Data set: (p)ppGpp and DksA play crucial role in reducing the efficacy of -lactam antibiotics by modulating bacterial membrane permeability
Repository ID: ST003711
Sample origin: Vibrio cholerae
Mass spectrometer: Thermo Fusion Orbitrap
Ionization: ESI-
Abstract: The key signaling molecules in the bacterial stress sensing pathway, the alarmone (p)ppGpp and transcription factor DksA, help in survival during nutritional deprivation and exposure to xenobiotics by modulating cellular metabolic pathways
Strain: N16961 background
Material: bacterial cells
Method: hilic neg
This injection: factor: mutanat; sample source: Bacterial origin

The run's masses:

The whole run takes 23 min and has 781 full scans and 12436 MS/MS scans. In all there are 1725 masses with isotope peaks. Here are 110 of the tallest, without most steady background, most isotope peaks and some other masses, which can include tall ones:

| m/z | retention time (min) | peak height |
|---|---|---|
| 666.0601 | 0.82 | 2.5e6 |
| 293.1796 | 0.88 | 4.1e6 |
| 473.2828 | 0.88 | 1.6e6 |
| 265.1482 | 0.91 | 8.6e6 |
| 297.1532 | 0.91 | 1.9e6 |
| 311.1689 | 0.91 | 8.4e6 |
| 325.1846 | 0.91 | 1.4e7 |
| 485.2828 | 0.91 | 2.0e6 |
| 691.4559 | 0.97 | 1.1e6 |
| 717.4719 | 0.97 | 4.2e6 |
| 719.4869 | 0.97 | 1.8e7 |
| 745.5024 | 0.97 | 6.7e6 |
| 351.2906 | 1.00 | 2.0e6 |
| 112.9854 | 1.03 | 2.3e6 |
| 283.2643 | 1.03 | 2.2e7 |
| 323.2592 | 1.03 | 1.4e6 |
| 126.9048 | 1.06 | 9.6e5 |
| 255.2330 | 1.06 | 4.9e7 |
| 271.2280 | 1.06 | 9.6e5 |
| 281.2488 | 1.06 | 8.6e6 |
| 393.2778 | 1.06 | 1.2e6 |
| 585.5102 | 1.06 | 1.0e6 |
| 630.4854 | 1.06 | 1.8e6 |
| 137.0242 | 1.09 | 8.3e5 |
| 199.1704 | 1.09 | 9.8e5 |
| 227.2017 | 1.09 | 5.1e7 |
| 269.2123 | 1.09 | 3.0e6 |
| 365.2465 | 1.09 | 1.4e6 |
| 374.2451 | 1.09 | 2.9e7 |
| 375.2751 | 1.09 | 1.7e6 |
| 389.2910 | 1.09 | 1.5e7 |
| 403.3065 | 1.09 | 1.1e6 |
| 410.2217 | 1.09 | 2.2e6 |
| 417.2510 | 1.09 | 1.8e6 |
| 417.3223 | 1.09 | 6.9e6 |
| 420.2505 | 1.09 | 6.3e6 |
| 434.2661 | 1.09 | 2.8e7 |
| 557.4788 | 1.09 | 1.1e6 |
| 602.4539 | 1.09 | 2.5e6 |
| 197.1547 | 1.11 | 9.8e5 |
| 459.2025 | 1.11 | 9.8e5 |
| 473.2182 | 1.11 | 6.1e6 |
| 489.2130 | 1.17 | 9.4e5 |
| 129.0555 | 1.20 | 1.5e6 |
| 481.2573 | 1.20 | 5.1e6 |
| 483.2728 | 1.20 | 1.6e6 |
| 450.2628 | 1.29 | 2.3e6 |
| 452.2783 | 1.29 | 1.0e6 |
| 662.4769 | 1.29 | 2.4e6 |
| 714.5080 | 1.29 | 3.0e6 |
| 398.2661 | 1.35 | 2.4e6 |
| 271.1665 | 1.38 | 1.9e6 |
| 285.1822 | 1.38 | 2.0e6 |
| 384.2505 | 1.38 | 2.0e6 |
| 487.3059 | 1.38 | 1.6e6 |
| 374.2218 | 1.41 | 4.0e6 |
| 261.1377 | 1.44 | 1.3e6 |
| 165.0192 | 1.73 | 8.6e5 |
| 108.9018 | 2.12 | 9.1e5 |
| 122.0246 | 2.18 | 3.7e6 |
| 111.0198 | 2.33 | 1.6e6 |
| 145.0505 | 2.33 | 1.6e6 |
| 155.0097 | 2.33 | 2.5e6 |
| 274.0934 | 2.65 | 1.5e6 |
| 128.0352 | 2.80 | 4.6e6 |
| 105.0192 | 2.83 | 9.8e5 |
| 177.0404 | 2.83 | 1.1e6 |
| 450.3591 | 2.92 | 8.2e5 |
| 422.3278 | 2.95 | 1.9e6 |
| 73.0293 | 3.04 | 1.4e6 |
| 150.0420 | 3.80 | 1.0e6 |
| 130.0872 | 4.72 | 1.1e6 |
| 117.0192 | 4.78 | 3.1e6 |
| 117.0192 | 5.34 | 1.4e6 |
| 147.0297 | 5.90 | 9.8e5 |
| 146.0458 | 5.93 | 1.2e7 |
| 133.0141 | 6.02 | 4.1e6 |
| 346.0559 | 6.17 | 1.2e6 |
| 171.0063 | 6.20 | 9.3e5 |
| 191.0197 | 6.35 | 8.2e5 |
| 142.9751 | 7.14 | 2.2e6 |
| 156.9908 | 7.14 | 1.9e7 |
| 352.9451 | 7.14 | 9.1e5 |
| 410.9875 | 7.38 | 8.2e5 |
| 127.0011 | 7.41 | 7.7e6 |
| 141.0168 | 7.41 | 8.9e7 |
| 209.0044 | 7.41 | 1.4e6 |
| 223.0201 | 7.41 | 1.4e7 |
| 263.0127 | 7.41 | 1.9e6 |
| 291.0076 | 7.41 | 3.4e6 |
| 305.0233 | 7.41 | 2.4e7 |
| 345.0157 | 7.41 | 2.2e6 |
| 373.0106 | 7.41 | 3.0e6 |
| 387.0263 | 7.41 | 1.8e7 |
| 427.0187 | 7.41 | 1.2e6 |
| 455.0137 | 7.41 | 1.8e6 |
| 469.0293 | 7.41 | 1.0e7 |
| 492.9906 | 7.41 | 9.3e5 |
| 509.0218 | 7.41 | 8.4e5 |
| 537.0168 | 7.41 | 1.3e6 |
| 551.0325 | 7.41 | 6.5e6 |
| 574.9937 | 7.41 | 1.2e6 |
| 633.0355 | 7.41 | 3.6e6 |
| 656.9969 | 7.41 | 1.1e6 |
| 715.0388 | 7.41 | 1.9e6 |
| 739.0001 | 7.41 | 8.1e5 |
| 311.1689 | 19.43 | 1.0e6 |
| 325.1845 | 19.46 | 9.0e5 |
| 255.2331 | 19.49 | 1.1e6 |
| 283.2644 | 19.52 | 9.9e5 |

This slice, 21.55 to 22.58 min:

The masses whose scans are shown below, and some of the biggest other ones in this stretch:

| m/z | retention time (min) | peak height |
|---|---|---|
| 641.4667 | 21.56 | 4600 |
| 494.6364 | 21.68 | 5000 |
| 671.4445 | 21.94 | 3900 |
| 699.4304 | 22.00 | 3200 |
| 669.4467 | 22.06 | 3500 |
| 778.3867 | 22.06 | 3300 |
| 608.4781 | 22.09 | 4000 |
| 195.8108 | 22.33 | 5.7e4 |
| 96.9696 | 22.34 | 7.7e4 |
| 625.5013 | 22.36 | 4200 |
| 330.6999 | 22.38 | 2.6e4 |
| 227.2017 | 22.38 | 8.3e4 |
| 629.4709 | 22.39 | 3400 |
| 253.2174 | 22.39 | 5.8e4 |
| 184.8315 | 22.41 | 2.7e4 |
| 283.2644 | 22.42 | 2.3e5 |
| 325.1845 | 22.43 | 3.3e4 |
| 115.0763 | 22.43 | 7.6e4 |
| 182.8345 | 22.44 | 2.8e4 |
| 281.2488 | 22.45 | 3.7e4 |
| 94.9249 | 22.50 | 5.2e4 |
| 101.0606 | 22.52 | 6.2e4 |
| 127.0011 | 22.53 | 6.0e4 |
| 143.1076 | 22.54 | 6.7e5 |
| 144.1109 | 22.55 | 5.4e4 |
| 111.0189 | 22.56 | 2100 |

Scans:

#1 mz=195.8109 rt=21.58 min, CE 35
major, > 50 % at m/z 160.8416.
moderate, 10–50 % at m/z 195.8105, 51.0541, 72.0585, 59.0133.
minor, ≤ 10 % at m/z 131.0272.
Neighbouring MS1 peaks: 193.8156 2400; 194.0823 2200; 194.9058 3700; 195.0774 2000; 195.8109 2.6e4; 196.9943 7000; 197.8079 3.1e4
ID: Reads as inorganic or metal-containing ion. This scan alone may not settle the call. Confidence 0.78.

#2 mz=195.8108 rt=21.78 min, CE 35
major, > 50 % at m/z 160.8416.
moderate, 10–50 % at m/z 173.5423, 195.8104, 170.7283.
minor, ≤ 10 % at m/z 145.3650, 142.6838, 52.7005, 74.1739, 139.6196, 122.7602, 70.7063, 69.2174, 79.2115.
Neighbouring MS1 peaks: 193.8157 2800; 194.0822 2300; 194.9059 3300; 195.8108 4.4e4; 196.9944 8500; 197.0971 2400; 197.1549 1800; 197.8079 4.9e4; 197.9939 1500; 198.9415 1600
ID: Reads as inorganic or metal-containing ion. This scan alone may not settle the call. Confidence 0.78.

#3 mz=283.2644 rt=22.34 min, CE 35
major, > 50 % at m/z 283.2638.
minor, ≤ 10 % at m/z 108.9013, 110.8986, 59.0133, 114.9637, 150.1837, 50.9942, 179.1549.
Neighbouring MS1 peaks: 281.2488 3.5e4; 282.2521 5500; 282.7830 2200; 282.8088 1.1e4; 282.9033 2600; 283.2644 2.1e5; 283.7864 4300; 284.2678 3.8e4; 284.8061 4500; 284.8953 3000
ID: Ion formula probably C18H35O2-.

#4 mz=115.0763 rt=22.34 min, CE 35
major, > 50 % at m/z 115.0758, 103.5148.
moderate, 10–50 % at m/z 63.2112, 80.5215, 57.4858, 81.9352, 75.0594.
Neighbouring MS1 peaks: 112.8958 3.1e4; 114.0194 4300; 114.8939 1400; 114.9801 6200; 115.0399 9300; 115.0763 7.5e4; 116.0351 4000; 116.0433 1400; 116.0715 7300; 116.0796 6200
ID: Ion formula probably C6H11O2-. This scan alone may not settle the call. Much of the strong signal is not assigned to this ion.

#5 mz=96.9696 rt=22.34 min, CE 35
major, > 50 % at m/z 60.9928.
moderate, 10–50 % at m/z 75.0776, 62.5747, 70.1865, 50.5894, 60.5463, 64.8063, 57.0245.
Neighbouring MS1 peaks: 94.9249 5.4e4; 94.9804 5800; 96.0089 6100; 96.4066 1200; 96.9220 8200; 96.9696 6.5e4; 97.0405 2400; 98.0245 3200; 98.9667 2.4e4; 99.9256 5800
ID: Ion formula probably CH2ClO3-. This scan alone may not settle the call. Much of the strong signal is not assigned to this ion.

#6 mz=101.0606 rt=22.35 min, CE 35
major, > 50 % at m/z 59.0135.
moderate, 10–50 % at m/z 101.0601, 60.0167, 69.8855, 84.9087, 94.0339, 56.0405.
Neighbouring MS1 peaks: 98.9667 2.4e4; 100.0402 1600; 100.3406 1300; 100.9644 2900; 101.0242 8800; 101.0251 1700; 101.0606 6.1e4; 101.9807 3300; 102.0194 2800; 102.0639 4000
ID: Likely formula C5H10O2 ([M-H]-, ion C5H9O2-). This scan alone may not settle the call. Confidence 0.78.
Fragment ions:
- 59.0135 C2H3O2- loss of C3H6
- 101.0601 precursor

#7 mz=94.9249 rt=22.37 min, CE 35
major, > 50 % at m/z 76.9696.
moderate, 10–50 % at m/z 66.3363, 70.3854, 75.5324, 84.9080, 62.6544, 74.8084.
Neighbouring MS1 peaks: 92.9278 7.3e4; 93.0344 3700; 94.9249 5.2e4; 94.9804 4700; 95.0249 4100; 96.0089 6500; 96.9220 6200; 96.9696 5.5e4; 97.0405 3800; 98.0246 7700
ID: Reads as inorganic or metal-containing ion. This scan alone may not settle the call. Confidence 0.78.

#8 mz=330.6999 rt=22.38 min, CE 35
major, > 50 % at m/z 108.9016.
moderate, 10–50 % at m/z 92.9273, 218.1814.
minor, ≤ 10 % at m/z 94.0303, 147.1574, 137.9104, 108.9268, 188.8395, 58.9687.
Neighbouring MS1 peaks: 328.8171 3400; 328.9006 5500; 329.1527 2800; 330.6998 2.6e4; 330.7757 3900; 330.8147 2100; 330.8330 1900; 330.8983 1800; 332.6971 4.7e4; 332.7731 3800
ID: Reads as inorganic or metal-containing ion. Confidence 0.65.

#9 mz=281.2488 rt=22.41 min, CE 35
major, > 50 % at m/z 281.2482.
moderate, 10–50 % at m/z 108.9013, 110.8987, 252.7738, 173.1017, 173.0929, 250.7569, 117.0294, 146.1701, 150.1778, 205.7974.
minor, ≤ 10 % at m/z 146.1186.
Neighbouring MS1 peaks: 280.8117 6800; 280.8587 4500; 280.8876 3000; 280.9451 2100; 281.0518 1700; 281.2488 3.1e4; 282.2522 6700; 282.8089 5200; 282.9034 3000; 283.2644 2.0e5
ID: Ion formula probably C18H33O2-. Much of the strong signal is not assigned to this ion.

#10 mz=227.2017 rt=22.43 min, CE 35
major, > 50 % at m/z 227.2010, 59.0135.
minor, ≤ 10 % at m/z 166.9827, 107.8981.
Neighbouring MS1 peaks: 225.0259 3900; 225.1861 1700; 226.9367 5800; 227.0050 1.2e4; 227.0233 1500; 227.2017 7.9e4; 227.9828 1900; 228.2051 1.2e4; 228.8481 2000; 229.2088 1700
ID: Likely formula C14H28O2 ([M-H]-, ion C14H27O2-). Confidence 0.83.
Fragment ions:
- 59.0135 C2H3O2- loss of C12H24
- 227.2010 precursor
Ranked candidates for C14H28O2 [M-H]-:
- Dodecyl acetate, CCCCCCCCCCCCOC(C)=O, p=0.25
- dodecan-6-yl acetate, CCCCCCC(CCCCC)OC(C)=O, p=0.04
- 10-methylundecyl acetate, CC(=O)OCCCCCCCCCC(C)C, p=0.03
- not listed, p=0.68

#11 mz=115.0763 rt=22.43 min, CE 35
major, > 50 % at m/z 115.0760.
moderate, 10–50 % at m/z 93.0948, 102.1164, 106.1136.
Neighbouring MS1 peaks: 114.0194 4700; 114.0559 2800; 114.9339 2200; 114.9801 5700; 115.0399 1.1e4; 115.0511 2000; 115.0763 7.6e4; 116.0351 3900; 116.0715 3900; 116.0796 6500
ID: Ion formula probably C6H11O2-. This scan alone may not settle the call. Much of the strong signal is not assigned to this ion.

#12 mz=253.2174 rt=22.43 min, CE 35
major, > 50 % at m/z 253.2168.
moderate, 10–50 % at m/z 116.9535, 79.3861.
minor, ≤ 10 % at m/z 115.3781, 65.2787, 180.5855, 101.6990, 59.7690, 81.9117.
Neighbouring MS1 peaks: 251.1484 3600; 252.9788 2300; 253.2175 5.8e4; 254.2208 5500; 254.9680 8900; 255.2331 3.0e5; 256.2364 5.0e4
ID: Ion formula probably C16H29O2-. This scan alone may not settle the call.

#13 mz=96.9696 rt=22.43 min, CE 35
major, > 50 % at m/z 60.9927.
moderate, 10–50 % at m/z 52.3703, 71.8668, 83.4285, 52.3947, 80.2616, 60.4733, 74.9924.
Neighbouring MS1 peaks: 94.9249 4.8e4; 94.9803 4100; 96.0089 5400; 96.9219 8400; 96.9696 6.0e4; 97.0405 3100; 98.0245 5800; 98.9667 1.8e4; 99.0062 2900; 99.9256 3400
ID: Ion formula probably CH2ClO3-. This scan alone may not settle the call. Much of the strong signal is not assigned to this ion.

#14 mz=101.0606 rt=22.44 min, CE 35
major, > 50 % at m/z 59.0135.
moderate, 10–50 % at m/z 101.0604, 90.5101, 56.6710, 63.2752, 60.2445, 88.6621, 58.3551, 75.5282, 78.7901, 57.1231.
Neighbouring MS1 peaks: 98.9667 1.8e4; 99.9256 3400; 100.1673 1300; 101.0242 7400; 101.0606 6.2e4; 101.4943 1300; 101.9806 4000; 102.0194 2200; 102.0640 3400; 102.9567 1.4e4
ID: Ion formula C5H9O2-; adduct and structure open. This scan alone may not settle the call.

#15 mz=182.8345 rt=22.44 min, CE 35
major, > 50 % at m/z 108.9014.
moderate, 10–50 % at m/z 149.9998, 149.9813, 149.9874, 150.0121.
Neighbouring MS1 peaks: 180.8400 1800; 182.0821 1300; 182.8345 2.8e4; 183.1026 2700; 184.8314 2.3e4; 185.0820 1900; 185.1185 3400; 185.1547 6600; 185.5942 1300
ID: Reads as inorganic or metal-containing ion. Confidence 0.65.

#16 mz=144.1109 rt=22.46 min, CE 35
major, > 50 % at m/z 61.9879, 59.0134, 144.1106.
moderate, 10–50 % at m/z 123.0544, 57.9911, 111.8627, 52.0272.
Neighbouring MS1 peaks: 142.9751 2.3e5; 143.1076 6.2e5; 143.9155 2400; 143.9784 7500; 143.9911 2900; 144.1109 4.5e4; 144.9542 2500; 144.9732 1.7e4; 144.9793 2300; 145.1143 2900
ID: Ion formula C8H15O2-; adduct and structure open. What was isolated is the M+1 isotope of that ion.

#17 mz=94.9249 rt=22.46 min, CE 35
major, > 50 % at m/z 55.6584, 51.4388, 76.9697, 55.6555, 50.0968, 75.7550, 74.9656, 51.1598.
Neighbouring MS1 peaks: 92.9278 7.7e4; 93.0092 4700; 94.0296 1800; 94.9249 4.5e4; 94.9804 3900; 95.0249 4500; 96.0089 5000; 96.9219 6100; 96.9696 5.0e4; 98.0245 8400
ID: Reads as inorganic or metal-containing ion. This scan alone may not settle the call. Confidence 0.78.

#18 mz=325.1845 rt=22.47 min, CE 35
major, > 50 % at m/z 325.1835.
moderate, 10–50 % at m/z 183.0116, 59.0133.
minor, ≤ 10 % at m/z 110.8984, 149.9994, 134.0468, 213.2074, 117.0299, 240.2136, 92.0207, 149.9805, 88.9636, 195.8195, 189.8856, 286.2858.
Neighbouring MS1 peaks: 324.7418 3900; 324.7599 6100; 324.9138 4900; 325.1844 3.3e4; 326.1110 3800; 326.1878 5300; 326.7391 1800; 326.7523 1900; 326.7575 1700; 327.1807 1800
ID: Ion formula probably C18H29O3S-. This scan alone may not settle the call.

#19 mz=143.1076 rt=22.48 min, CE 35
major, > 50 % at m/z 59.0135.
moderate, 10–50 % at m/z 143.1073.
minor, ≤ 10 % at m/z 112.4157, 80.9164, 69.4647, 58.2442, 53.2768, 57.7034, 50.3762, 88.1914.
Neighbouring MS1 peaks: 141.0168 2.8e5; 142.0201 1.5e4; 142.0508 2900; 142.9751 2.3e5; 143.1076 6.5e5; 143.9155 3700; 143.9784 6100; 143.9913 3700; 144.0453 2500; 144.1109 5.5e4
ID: Likely formula C8H16O2 ([M-H]-, ion C8H15O2-). Confidence 0.85.
Fragment ions:
- 59.0135 C2H3O2- loss of C6H12
- 143.1073 precursor
Ranked candidates for C8H16O2 [M-H]-:
- octanoate, CCCCCCCC(=O)O, p=0.27
- Hexyl acetate, CCCCCCOC(C)=O, p=0.06
- not listed, p=0.67

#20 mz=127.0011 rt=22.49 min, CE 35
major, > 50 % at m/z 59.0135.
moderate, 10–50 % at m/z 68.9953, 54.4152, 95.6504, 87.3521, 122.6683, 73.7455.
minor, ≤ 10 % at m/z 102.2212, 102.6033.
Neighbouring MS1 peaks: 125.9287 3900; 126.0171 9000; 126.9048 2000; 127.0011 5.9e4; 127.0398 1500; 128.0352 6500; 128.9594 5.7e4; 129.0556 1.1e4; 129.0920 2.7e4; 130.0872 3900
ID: Ion formula probably C3H2F3O2-. This scan alone may not settle the call. Much of the strong signal is not assigned to this ion.

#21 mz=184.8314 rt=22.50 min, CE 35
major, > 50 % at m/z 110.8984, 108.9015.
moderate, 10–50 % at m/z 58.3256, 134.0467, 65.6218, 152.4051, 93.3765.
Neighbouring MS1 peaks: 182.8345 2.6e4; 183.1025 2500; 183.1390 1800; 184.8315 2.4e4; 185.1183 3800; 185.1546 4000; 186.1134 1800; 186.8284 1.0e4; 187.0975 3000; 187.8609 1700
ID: Reads as inorganic or metal-containing ion. This scan alone may not settle the call. Confidence 0.78.

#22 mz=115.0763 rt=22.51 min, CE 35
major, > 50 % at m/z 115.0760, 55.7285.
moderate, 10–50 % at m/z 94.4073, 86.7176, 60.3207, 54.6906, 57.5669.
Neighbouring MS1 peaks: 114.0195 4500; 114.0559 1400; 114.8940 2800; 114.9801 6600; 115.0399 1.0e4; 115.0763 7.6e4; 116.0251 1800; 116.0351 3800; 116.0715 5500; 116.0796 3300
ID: Ion formula probably C6H11O2-. This scan alone may not settle the call. Much of the strong signal is not assigned to this ion.

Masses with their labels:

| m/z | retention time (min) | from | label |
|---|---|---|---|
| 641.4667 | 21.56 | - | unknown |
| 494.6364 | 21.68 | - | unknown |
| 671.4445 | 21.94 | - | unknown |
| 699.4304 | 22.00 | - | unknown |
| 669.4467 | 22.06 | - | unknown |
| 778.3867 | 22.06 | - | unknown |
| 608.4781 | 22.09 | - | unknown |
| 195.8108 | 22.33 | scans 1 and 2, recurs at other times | probably an inorganic or metal-containing ion (perhaps background, or a peak's tail) |
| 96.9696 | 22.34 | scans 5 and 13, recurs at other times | tentatively CH2ClO3- (the spectrum may be mixed) (perhaps background, or a peak's tail) |
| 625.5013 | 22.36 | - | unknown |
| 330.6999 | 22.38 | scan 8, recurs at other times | probably an inorganic or metal-containing ion (perhaps background, or a peak's tail) |
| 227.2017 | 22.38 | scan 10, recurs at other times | probably C14H28O2 [M-H]- (perhaps background, or a peak's tail) |
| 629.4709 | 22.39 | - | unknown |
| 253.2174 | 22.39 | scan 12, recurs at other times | tentatively C16H29O2- (perhaps background, or a peak's tail) |
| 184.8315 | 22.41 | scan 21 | probably an inorganic or metal-containing ion |
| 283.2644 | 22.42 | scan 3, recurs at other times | tentatively C18H35O2- (perhaps background, or a peak's tail) |
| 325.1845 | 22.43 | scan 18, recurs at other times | tentatively C18H29O3S- (perhaps background, or a peak's tail) |
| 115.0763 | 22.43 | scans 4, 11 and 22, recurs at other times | tentatively C6H11O2- (the spectrum may be mixed) (perhaps background, or a peak's tail) |
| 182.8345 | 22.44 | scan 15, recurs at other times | probably an inorganic or metal-containing ion (perhaps background, or a peak's tail) |
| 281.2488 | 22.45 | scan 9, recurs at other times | tentatively C18H33O2- (the spectrum may be mixed) (perhaps background, or a peak's tail) |
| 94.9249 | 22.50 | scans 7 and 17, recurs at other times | probably an inorganic or metal-containing ion (perhaps background, or a peak's tail) |
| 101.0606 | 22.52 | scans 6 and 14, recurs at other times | probably C5H10O2 [M-H]- (perhaps background, or a peak's tail) |
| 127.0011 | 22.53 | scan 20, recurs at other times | tentatively C3H2F3O2- (the spectrum may be mixed) (perhaps background, or a peak's tail) |
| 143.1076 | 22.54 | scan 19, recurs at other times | probably C8H16O2 [M-H]- (perhaps background, or a peak's tail) |
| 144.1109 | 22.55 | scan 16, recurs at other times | perhaps an isotope peak of C8H15O2- (perhaps background, or a peak's tail) |
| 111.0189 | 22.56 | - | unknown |